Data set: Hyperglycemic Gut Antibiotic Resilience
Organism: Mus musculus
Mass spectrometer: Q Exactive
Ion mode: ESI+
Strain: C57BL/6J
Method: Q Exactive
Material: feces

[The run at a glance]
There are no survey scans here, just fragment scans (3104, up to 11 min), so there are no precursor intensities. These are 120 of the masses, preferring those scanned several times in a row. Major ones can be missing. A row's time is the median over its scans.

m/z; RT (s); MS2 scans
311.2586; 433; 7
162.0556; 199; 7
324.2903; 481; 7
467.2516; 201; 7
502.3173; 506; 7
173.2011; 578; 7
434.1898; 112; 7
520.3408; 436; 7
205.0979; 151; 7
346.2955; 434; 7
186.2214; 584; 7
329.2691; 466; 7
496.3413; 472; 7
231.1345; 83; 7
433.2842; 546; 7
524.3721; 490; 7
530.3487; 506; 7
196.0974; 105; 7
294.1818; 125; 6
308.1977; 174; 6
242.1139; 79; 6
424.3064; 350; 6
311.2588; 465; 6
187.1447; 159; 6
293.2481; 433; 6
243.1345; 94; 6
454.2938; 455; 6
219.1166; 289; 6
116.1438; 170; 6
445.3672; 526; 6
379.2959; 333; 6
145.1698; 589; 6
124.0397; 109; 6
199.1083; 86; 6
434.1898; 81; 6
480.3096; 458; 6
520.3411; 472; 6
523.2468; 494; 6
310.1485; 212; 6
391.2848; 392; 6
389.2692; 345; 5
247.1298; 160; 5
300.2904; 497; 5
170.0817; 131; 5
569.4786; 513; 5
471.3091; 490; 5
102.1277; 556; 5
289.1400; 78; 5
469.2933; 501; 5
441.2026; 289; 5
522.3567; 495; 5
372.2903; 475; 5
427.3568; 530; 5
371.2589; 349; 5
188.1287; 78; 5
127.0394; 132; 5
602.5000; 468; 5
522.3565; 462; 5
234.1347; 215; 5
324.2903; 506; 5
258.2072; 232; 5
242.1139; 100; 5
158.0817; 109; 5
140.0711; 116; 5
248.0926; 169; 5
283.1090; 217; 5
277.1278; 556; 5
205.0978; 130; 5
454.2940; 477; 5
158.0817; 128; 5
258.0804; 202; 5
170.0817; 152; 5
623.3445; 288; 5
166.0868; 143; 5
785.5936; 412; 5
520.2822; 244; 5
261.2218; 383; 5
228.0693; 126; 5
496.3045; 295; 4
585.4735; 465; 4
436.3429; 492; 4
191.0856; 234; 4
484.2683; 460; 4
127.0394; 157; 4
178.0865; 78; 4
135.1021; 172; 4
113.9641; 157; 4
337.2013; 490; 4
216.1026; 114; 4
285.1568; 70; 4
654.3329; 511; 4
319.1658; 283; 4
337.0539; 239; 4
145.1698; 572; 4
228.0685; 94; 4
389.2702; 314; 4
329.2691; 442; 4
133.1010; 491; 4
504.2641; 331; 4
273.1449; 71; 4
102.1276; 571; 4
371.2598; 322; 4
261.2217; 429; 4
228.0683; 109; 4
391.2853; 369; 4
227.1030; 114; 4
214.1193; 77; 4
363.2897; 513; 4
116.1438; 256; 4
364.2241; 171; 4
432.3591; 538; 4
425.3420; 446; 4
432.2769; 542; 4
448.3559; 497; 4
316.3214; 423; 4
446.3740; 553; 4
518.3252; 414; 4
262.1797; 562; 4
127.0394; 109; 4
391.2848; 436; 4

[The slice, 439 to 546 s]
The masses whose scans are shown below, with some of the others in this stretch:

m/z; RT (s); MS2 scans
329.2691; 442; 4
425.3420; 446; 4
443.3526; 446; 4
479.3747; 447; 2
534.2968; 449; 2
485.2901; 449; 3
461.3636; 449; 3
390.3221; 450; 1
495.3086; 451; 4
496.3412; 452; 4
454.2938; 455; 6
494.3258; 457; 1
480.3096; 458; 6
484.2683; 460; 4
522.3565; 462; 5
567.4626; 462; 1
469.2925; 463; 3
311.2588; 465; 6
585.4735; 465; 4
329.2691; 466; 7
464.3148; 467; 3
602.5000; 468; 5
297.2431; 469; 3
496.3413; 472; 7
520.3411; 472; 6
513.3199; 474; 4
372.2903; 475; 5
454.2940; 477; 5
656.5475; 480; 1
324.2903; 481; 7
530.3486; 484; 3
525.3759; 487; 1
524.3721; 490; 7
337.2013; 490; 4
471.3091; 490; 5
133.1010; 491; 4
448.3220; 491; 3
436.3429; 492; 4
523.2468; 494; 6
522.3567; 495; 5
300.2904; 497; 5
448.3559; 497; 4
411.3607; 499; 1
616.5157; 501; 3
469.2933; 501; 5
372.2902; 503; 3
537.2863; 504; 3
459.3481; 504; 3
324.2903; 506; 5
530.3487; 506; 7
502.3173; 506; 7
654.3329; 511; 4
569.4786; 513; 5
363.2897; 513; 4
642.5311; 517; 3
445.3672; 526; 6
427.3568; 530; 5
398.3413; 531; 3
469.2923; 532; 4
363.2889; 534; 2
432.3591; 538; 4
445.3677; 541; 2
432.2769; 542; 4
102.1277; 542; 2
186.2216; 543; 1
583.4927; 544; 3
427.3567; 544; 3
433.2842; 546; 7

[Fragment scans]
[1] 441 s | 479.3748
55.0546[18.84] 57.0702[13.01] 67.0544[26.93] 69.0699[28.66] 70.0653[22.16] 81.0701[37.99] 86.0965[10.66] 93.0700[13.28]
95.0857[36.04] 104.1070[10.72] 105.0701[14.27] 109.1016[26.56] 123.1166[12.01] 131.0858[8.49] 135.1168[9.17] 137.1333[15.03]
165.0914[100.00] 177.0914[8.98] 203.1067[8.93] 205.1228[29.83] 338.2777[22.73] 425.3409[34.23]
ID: Fragments with one fitting formula: 137.1333 C10H17+, 135.1168 C10H15+, 131.0858 C10H11+, 123.1166 C9H15+, 109.1016 C8H13+, 105.0701 C8H9+, 104.1070 C5H14NO+, 95.0857 C7H11+, 93.0700 C7H9+, 86.0965 C5H12N+, 81.0701 C6H9+, 70.0653 C4H8N+, 69.0699 C5H9+, 67.0544 C5H7+, 57.0702 C4H9+, 55.0546 C4H7+.

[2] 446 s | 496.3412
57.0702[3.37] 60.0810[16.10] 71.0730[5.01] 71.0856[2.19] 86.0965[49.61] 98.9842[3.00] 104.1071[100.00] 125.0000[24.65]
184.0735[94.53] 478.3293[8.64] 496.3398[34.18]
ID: LPC 16:0, C24H50NO7P, [M+H]+; lysophosphatidylcholine by its class-specific fragments.
Assigned peaks:
  60.0810 = C3H10N+
  86.0965 = C5H12N+
  104.1071 = C5H14NO+
  125.0000 = C2H6O4P+
  184.0735 = C5H15NO4P+
  478.3293 = C24H49NO6P+ (H2O lost)
  496.3398 = precursor

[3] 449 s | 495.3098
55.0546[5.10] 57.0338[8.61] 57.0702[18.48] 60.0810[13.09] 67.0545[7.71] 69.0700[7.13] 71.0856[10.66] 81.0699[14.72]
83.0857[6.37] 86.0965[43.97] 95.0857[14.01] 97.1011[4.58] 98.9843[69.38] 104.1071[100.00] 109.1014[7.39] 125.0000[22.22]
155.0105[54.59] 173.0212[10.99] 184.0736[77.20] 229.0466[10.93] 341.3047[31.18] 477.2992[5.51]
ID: Fragments with one fitting formula: 109.1014 C8H13+, 104.1071 C5H14NO+, 95.0857 C7H11+, 86.0965 C5H12N+, 83.0857 C6H11+, 81.0699 C6H9+, 71.0856 C5H11+, 69.0700 C5H9+, 67.0545 C5H7+, 60.0810 C3H10N+, 57.0702 C4H9+, 57.0338 C3H5O+, 55.0546 C4H7+.

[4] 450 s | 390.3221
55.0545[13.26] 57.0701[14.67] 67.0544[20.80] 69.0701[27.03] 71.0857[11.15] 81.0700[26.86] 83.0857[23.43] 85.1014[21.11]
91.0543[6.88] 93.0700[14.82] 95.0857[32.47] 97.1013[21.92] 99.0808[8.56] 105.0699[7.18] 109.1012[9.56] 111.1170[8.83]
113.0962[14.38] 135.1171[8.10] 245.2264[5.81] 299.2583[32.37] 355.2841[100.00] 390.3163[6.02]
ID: Tentatively the lipid MG 18:1;O (C21H40O5, [M+NH4]+).
Assigned peaks:
  55.0545 = C4H7+
  57.0701 = C4H9+
  67.0544 = C5H7+
  69.0701 = C5H9+
  71.0857 = C5H11+
  81.0700 = C6H9+
  83.0857 = C6H11+
  85.1014 = C6H13+
  91.0543 = C7H7+
  93.0700 = C7H9+
  95.0857 = C7H11+
  97.1013 = C7H13+
  99.0808 = C6H11O+
  105.0699 = C8H9+
  109.1012 = C8H13+
  111.1170 = C8H15+
  113.0962 = C7H13O+
  135.1171 = C10H15+
  245.2264 = C18H29+
  299.2583 = C18H35O3+ (C3H9NO2 lost)
  355.2841 = C21H39O4+ (H2O + NH3 lost)

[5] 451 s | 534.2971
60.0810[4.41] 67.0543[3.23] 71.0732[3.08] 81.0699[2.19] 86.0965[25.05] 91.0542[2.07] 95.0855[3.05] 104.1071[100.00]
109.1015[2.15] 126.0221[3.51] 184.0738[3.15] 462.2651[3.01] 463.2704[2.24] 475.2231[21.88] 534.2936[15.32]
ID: Appears at about the same time as scan 2, and the two masses fit one molecule, C24H50NO7P, as [M+H]+ there and [M+K]+ here. Likely the lipid LPC 16:0 (C24H50NO7P, [M+K]+).
Assigned peaks:
  60.0810 = C3H10N+
  86.0965 = C5H12N+
  104.1071 = C5H14NO+
  475.2231 = C21H41KO7P+ (C3H9N lost)
  534.2936 = precursor

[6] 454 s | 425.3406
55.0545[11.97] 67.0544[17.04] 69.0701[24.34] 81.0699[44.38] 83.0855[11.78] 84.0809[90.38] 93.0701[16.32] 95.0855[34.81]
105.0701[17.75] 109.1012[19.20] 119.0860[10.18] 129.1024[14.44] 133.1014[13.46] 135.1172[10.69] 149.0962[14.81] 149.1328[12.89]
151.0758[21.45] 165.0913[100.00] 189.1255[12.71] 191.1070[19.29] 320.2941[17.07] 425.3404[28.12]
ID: Fragments with one fitting formula: 149.1328 C11H17+, 149.0962 C10H13O+, 135.1172 C10H15+, 133.1014 C10H13+, 129.1024 C6H13N2O+, 119.0860 C9H11+, 109.1012 C8H13+, 105.0701 C8H9+, 95.0855 C7H11+, 93.0701 C7H9+, 84.0809 C5H10N+, 83.0855 C6H11+, 81.0699 C6H9+, 69.0701 C5H9+, 67.0544 C5H7+, 55.0545 C4H7+. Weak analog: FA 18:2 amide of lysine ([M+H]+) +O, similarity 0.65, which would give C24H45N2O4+.

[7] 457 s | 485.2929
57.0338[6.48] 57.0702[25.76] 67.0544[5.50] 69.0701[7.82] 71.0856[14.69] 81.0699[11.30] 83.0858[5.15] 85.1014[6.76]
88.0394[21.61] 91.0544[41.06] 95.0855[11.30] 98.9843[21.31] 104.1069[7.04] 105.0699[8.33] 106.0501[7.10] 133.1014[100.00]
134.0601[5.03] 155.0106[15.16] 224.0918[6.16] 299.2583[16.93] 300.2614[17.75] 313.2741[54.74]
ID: Tentative composition C29H41O6+. Another ion of the same compound would help confirm this.
Assigned peaks:
  57.0338 = C3H5O+
  57.0702 = C4H9+
  67.0544 = C5H7+
  69.0701 = C5H9+
  71.0856 = C5H11+
  81.0699 = C6H9+
  83.0858 = C6H11+
  85.1014 = C6H13+
  91.0544 = C7H7+
  95.0855 = C7H11+
  105.0699 = C8H9+
  133.1014 = C10H13+
  299.2583 = C18H35O3+ (C11H6O3 lost)

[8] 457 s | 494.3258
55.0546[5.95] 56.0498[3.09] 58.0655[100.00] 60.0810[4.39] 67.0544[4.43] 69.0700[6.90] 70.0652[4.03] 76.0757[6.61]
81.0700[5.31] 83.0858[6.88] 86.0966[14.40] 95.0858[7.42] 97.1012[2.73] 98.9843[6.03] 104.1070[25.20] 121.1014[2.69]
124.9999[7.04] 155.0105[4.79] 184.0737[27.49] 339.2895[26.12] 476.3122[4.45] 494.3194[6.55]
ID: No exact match. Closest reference: LPC 18:1 ([M]+ 522.3554), shifted by -28.0313 (-C2H4). Ion formula C24H49NO7P+. The formula is firmer than the structure.
Assigned peaks:
  55.0546 = C4H7+
  56.0498 = C3H6N+
  58.0655 = C3H8N+
  60.0810 = C3H10N+
  67.0544 = C5H7+
  69.0700 = C5H9+
  76.0757 = C3H10NO+
  81.0700 = C6H9+
  83.0858 = C6H11+
  86.0966 = C5H12N+
  95.0858 = C7H11+
  97.1012 = C7H13+
  98.9843 = H4O4P+
  104.1070 = C5H14NO+
  121.1014 = C9H13+
  124.9999 = C2H6O4P+
  184.0737 = C5H15NO4P+
  494.3194 = precursor

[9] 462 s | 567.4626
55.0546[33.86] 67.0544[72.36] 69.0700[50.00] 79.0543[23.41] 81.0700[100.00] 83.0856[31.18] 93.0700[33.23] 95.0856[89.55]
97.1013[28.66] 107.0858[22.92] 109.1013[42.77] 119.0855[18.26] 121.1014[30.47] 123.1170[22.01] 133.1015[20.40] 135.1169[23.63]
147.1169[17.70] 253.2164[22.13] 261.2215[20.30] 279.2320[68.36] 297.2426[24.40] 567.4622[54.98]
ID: Tentative composition C34H63O6+.
Assigned peaks:
  55.0546 = C4H7+
  67.0544 = C5H7+
  69.0700 = C5H9+
  79.0543 = C6H7+
  81.0700 = C6H9+
  83.0856 = C6H11+
  93.0700 = C7H9+
  95.0856 = C7H11+
  97.1013 = C7H13+
  107.0858 = C8H11+
  109.1013 = C8H13+
  119.0855 = C9H11+
  121.1014 = C9H13+
  123.1170 = C9H15+
  133.1015 = C10H13+
  135.1169 = C10H15+
  147.1169 = C11H15+
  253.2164 = C16H29O2+
  261.2215 = C18H29O+
  279.2320 = C18H31O2+
  297.2426 = C18H33O3+
  567.4622 = precursor

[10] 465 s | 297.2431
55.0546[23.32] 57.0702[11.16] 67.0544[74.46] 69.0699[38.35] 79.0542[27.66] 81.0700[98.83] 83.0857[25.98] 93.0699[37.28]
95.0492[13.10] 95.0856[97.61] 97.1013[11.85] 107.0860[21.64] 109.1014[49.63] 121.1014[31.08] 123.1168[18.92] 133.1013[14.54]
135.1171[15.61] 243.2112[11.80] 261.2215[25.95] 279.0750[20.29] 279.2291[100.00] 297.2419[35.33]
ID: Composition C18H33O3+; not identified further.
Assigned peaks:
  55.0546 = C4H7+
  57.0702 = C4H9+
  67.0544 = C5H7+
  69.0699 = C5H9+
  79.0542 = C6H7+
  81.0700 = C6H9+
  83.0857 = C6H11+
  93.0699 = C7H9+
  95.0492 = C6H7O+
  95.0856 = C7H11+
  97.1013 = C7H13+
  107.0860 = C8H11+ (C10H22O3 lost)
  109.1014 = C8H13+ (C10H20O3 lost)
  121.1014 = C9H13+ (C9H20O3 lost)
  123.1168 = C9H15+ (C9H18O3 lost)
  133.1013 = C10H13+
  135.1171 = C10H15+ (C8H18O3 lost)
  243.2112 = C18H27+ (3 H2O lost)
  261.2215 = C18H29O+ (2 H2O lost)
  297.2419 = precursor

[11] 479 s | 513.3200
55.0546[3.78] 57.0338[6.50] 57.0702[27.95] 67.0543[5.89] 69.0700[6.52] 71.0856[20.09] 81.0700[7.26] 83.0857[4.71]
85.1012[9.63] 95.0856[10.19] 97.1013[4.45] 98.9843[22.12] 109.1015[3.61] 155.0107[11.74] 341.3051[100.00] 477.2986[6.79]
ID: Likely the lipid LPG 18:0 (C24H49O9P, [M+H]+).
Assigned peaks:
  57.0338 = C3H5O+
  57.0702 = C4H9+
  67.0543 = C5H7+
  69.0700 = C5H9+
  71.0856 = C5H11+
  81.0700 = C6H9+
  83.0857 = C6H11+
  85.1012 = C6H13+
  95.0856 = C7H11+
  97.1013 = C7H13+
  98.9843 = H4O4P+
  155.0107 = C3H8O5P+
  341.3051 = C21H41O3+ (C3H9O6P lost)
  477.2986 = C24H46O7P+ (2 H2O lost)

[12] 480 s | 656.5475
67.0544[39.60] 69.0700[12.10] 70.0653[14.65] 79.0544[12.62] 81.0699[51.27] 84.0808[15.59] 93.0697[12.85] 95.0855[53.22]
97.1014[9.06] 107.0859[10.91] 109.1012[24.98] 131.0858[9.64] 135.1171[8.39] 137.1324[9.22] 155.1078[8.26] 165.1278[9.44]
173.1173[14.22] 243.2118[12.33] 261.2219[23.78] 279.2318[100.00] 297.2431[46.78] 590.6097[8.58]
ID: Ranked ion formulas (unconfirmed): C38H74NO7+, score 0.85. Top candidate: [M+H]+ of C38H73NO7. If C38H74NO7+: peaks explained: 297.2431 C18H33O3+, 279.2318 C18H31O2+, 261.2219 C18H29O+, 243.2118 C18H27+, 173.1173 C9H17O3+, 165.1278 C11H17O+, 155.1078 C9H15O2+, 137.1324 C10H17+, 135.1171 C10H15+, 131.0858 C10H11+, 109.1012 C8H13+, 107.0859 C8H11+, 97.1014 C7H13+, 95.0855 C7H11+, 93.0697 C7H9+, 84.0808 C5H10N+, 81.0699 C6H9+, 79.0544 C6H7+, 70.0653 C4H8N+, 69.0700 C5H9+, 67.0544 C5H7+.

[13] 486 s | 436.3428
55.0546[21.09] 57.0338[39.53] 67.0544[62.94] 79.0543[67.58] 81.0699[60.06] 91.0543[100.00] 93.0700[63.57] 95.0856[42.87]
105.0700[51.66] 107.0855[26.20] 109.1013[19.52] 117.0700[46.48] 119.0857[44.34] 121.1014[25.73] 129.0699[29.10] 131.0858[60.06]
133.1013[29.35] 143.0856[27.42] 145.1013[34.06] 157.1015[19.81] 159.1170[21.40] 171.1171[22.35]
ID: Tentatively the lipid MG 23:5 (C26H42O4, [M+NH4]+).
Assigned peaks:
  55.0546 = C4H7+
  57.0338 = C3H5O+
  67.0544 = C5H7+
  79.0543 = C6H7+
  81.0699 = C6H9+
  91.0543 = C7H7+
  93.0700 = C7H9+
  95.0856 = C7H11+
  105.0700 = C8H9+
  107.0855 = C8H11+
  109.1013 = C8H13+
  117.0700 = C9H9+
  119.0857 = C9H11+
  121.1014 = C9H13+
  129.0699 = C10H9+
  131.0858 = C10H11+
  133.1013 = C10H13+
  143.0856 = C11H11+
  145.1013 = C11H13+
  157.1015 = C12H13+
  159.1170 = C12H15+
  171.1171 = C13H15+

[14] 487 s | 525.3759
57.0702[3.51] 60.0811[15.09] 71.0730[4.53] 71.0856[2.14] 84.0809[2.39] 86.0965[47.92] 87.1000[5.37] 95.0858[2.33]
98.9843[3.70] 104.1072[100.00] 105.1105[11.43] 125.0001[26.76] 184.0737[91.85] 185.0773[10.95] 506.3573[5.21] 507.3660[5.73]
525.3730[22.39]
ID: Composition C26H55NO7P+; not identified further. What was isolated is the M+1 isotope of that ion.

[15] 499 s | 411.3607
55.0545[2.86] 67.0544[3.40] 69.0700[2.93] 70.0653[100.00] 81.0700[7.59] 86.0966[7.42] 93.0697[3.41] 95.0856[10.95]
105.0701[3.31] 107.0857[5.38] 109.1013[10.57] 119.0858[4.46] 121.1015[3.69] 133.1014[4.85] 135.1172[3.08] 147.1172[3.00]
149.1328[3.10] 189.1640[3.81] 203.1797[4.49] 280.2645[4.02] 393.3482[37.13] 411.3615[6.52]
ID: Ranked ion formulas (unconfirmed): C24H47N2O3+, score 0.79. Top candidate: [M+H]+ of C24H46N2O3. If C24H47N2O3+: fragments: 393.3482 C24H45N2O2+, 280.2645 C18H34NO+, 203.1797 C15H23+, 133.1014 C10H13+, 119.0858 C9H11+, 109.1013 C8H13+, 107.0857 C8H11+, 95.0856 C7H11+, 86.0966 C5H12N+, 81.0700 C6H9+, 70.0653 C4H8N+.

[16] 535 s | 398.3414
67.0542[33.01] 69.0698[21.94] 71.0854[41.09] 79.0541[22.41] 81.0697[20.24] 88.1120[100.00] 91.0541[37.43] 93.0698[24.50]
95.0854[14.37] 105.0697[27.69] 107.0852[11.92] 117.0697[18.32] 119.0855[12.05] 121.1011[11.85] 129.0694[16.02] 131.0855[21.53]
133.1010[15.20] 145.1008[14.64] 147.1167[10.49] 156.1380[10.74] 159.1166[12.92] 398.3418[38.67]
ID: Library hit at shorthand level: *NCCCCC with * = one 22:6 acyl chain | C27H43NO | [M+H]+.
Assigned peaks:
  67.0542 = C5H7+
  69.0698 = C5H9+
  71.0854 = C5H11+
  79.0541 = C6H7+
  81.0697 = C6H9+
  88.1120 = C5H14N+
  91.0541 = C7H7+
  93.0698 = C7H9+
  95.0854 = C7H11+
  105.0697 = C8H9+
  107.0852 = C8H11+
  117.0697 = C9H9+
  119.0855 = C9H11+
  121.1011 = C9H13+
  129.0694 = C10H9+
  131.0855 = C10H11+
  133.1010 = C10H13+
  145.1008 = C11H13+
  147.1167 = C11H15+
  156.1380 = C9H18NO+
  159.1166 = C12H15+
  398.3418 = precursor

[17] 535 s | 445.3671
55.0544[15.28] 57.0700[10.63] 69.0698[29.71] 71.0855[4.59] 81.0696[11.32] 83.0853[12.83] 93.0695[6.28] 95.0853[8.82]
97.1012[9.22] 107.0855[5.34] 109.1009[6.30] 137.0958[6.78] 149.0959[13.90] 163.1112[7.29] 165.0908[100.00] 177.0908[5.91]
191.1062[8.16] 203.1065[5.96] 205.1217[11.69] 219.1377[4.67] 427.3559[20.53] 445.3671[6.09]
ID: Composition C29H49O3+; not identified further.
Assigned peaks:
  55.0544 = C4H7+
  57.0700 = C4H9+
  69.0698 = C5H9+
  71.0855 = C5H11+
  81.0696 = C6H9+
  83.0853 = C6H11+
  93.0695 = C7H9+
  95.0853 = C7H11+
  97.1012 = C7H13+
  107.0855 = C8H11+
  109.1009 = C8H13+
  137.0958 = C9H13O+
  149.0959 = C10H13O+
  163.1112 = C11H15O+
  165.0908 = C10H13O2+
  177.0908 = C11H13O2+
  191.1062 = C12H15O2+
  203.1065 = C13H15O2+
  205.1217 = C13H17O2+
  219.1377 = C14H19O2+
  427.3559 = C29H47O2+ (H2O lost)
  445.3671 = precursor

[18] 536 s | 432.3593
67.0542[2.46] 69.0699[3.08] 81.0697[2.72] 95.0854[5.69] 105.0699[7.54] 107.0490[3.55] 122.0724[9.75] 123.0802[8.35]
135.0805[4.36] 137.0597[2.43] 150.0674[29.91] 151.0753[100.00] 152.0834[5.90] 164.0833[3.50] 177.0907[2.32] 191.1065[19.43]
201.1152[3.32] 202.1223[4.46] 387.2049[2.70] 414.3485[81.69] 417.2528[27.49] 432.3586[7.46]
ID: Ion C26H46N3O2+; neutral C26H45N3O2, RDBE 6; structure open.
Assigned peaks:
  95.0854 = C7H11+
  105.0699 = C8H9+
  123.0802 = C8H11O+
  135.0805 = C9H11O+
  150.0674 = C9H10O2+•
  151.0753 = C9H11O2+
  191.1065 = C12H15O2+
  202.1223 = C13H16NO+
  414.3485 = C26H44N3O+ (H2O lost)
  432.3586 = precursor

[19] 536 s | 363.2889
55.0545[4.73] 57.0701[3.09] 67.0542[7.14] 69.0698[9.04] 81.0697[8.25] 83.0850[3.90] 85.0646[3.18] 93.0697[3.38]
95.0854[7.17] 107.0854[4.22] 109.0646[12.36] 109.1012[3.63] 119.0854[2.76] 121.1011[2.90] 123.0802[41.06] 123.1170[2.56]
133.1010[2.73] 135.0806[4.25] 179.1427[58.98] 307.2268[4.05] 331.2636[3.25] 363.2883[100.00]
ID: Composition C23H39O3+; not identified further. Class: Fatty Acyls.
Assigned peaks:
  55.0545 = C4H7+
  57.0701 = C4H9+
  67.0542 = C5H7+
  69.0698 = C5H9+
  81.0697 = C6H9+
  83.0850 = C6H11+
  85.0646 = C5H9O+
  93.0697 = C7H9+
  95.0854 = C7H11+
  107.0854 = C8H11+
  109.0646 = C7H9O+
  109.1012 = C8H13+
  119.0854 = C9H11+
  121.1011 = C9H13+
  123.0802 = C8H11O+
  123.1170 = C9H15+
  133.1010 = C10H13+
  135.0806 = C9H11O+
  179.1427 = C12H19O+ (C11H20O2 lost)
  307.2268 = C19H31O3+ (C4H8 lost)
  331.2636 = C22H35O2+ (CH4O lost)
  363.2883 = precursor

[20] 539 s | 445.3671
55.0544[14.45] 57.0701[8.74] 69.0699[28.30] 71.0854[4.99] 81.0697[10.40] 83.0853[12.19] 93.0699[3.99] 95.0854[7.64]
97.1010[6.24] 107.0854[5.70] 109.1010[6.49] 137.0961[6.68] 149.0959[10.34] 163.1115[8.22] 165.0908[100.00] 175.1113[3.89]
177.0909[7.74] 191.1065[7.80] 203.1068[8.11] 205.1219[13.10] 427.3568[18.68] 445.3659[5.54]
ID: Composition C29H49O3+; not identified further.
Assigned peaks:
  55.0544 = C4H7+
  57.0701 = C4H9+
  69.0699 = C5H9+
  71.0854 = C5H11+
  81.0697 = C6H9+
  83.0853 = C6H11+
  95.0854 = C7H11+
  97.1010 = C7H13+
  107.0854 = C8H11+
  109.1010 = C8H13+
  137.0961 = C9H13O+
  149.0959 = C10H13O+
  163.1115 = C11H15O+
  165.0908 = C10H13O2+
  177.0909 = C11H13O2+
  191.1065 = C12H15O2+
  203.1068 = C13H15O2+
  205.1219 = C13H17O2+
  427.3568 = C29H47O2+ (H2O lost)
  445.3659 = precursor

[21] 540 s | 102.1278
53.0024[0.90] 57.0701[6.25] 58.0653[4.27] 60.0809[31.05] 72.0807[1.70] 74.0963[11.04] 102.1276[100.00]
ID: Composition C6H16N+; not identified further.
Assigned peaks:
  57.0701 = C4H9+ (C2H7N lost)
  58.0653 = C3H8N+ (C3H8 lost)
  60.0809 = C3H10N+ (C3H6 lost)
  72.0807 = C4H10N+ (C2H6 lost)
  74.0963 = C4H12N+ (C2H4 lost)
  102.1276 = precursor

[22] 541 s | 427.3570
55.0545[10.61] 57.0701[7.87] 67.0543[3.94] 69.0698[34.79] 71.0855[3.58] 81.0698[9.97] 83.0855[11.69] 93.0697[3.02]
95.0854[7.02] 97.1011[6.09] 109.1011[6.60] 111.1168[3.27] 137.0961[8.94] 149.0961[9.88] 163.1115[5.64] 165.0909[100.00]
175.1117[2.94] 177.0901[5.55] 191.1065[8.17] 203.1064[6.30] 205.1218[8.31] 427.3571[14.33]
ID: Composition C29H47O2+; not identified further.
Assigned peaks:
  55.0545 = C4H7+
  57.0701 = C4H9+
  69.0698 = C5H9+
  81.0698 = C6H9+
  83.0855 = C6H11+
  95.0854 = C7H11+
  97.1011 = C7H13+
  109.1011 = C8H13+
  137.0961 = C9H13O+
  149.0961 = C10H13O+
  163.1115 = C11H15O+
  165.0909 = C10H13O2+
  191.1065 = C12H15O2+
  203.1064 = C13H15O2+
  205.1218 = C13H17O2+
  427.3571 = precursor

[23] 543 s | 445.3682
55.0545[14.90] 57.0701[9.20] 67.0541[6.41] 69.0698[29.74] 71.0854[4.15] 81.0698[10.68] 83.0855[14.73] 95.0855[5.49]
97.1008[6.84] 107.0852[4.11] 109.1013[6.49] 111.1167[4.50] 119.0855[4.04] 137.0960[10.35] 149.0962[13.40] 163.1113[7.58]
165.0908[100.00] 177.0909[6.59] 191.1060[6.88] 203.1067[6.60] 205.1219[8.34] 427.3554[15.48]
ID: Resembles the [M+H]+ spectrum of alpha-TOCHOPHERYL ACETATE (CC(=O)Oc1c(C)c(C)c2c(c1C)CCC(C)(CCCC(C)CCCC(C)CCCC(C)C)O2, m/z 473.3989); the precursor differs by -C2H4. That gives C29H48O3 ([M+H]+). Treat the relationship as a lead only.
Assigned peaks:
  55.0545 = C4H7+
  57.0701 = C4H9+
  67.0541 = C5H7+
  69.0698 = C5H9+
  71.0854 = C5H11+
  81.0698 = C6H9+
  83.0855 = C6H11+
  95.0855 = C7H11+
  97.1008 = C7H13+
  107.0852 = C8H11+
  109.1013 = C8H13+
  119.0855 = C9H11+
  137.0960 = C9H13O+
  149.0962 = C10H13O+
  165.0908 = C10H13O2+

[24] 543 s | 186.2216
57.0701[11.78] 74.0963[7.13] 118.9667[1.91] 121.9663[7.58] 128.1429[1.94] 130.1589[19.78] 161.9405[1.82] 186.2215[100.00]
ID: Composition C12H28N+; not identified further. Class: Organonitrogen compounds.
Assigned peaks:
  57.0701 = C4H9+ (C8H19N lost)
  74.0963 = C4H12N+ (C8H16 lost)
  128.1429 = C8H18N+ (C4H10 lost)
  130.1589 = C8H20N+ (C4H8 lost)
  186.2215 = precursor

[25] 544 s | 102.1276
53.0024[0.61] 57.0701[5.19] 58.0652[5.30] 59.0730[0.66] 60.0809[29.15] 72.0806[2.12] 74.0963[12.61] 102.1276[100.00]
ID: Composition C6H16N+; not identified further. Class: Organonitrogen compounds.
Assigned peaks:
  57.0701 = C4H9+ (C2H7N lost)
  58.0652 = C3H8N+ (C3H8 lost)
  60.0809 = C3H10N+ (C3H6 lost)
  72.0806 = C4H10N+ (C2H6 lost)
  74.0963 = C4H12N+ (C2H4 lost)
  102.1276 = precursor

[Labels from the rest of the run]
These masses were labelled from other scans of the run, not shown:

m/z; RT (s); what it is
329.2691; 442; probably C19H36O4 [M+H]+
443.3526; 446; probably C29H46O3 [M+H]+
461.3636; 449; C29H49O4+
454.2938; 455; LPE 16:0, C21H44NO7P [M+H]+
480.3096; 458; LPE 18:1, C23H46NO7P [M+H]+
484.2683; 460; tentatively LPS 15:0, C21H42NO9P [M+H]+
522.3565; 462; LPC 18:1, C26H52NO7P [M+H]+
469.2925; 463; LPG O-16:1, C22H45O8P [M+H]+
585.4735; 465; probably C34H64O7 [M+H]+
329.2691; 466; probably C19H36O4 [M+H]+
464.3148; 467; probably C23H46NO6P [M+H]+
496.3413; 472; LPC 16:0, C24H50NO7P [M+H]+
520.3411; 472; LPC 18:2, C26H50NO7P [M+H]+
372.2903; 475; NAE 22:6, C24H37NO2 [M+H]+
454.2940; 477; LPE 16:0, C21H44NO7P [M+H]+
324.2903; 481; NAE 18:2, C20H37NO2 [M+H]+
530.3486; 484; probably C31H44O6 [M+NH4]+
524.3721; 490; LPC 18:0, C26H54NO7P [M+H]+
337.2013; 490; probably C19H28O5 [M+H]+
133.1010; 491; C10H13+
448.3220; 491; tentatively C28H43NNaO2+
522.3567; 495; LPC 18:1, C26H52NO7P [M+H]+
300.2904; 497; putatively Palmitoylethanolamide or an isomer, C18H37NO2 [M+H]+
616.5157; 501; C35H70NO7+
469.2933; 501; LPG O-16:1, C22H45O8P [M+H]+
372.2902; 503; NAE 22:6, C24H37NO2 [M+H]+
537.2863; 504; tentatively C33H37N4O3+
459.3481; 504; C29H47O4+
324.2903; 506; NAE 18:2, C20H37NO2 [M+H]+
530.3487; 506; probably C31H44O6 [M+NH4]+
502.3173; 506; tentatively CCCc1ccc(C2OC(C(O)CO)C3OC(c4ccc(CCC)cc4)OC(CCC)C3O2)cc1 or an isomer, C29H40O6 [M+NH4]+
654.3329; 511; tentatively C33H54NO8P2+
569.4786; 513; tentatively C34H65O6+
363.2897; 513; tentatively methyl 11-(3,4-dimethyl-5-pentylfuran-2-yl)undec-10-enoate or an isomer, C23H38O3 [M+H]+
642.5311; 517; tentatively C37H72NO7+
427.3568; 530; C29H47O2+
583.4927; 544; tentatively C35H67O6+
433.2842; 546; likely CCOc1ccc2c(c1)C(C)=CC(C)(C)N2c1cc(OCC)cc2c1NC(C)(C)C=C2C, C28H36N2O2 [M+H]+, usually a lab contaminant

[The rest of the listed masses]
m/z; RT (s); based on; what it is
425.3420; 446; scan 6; unknown
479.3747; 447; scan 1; unknown
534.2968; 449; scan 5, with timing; probably [M+K]+ of the molecule that gives 496.3412 (LPC 16:0)
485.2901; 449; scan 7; tentatively C29H41O6+
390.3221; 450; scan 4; tentatively MG 18:1;O, C21H40O5 [M+NH4]+
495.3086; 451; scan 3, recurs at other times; unknown (perhaps background, or a peak's tail)
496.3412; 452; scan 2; LPC 16:0, C24H50NO7P [M+H]+
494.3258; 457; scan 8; C24H49NO7P+
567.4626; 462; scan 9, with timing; probably [M+H-H2O]+ of the molecule that gives 585.4735 (C34H64O7)
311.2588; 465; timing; probably [M+H-H2O]+ of the molecule that gives 329.2691 (C19H36O4)
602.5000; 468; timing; probably [M+NH4]+ of the molecule that gives 585.4735 (C34H64O7)
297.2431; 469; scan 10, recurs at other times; C18H33O3+ (perhaps background, or a peak's tail)
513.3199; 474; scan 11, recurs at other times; likely LPG 18:0, C24H49O9P [M+H]+ (perhaps background, or a peak's tail)
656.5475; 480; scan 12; unknown
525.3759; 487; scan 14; perhaps an isotope peak of C26H55NO7P+
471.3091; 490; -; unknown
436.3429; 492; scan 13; tentatively MG 23:5, C26H42O4 [M+NH4]+
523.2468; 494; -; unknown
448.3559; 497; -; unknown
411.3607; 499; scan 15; unknown
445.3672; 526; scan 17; C29H49O3+
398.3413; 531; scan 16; probably C27H43NO [M+H]+
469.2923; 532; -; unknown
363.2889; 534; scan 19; C23H39O3+
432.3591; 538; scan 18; C26H46N3O2+
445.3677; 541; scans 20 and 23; probably C29H48O3 [M+H]+
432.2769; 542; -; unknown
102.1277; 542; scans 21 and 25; C6H16N+
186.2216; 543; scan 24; C12H28N+
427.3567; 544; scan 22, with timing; probably [M+H-H2O]+ of the molecule that gives 445.3677 (C29H48O3)

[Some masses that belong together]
- At 452 s, 2 masses probably come from one molecule, LPC 16:0 (C24H50NO7P): 496.3412 [M+H]+ and 534.2968 [M+K]+.
- At 465 s, 3 masses probably come from one molecule, C34H64O7: 585.4735 [M+H]+, 602.5000 [M+NH4]+ and 567.4626 [M+H-H2O]+.
- At 466 s, 2 masses probably come from one molecule, C19H36O4: 329.2691 [M+H]+ and 311.2588 [M+H-H2O]+.
- At 541 s, 2 masses probably come from one molecule, C29H48O3: 445.3677 [M+H]+ and 427.3567 [M+H-H2O]+.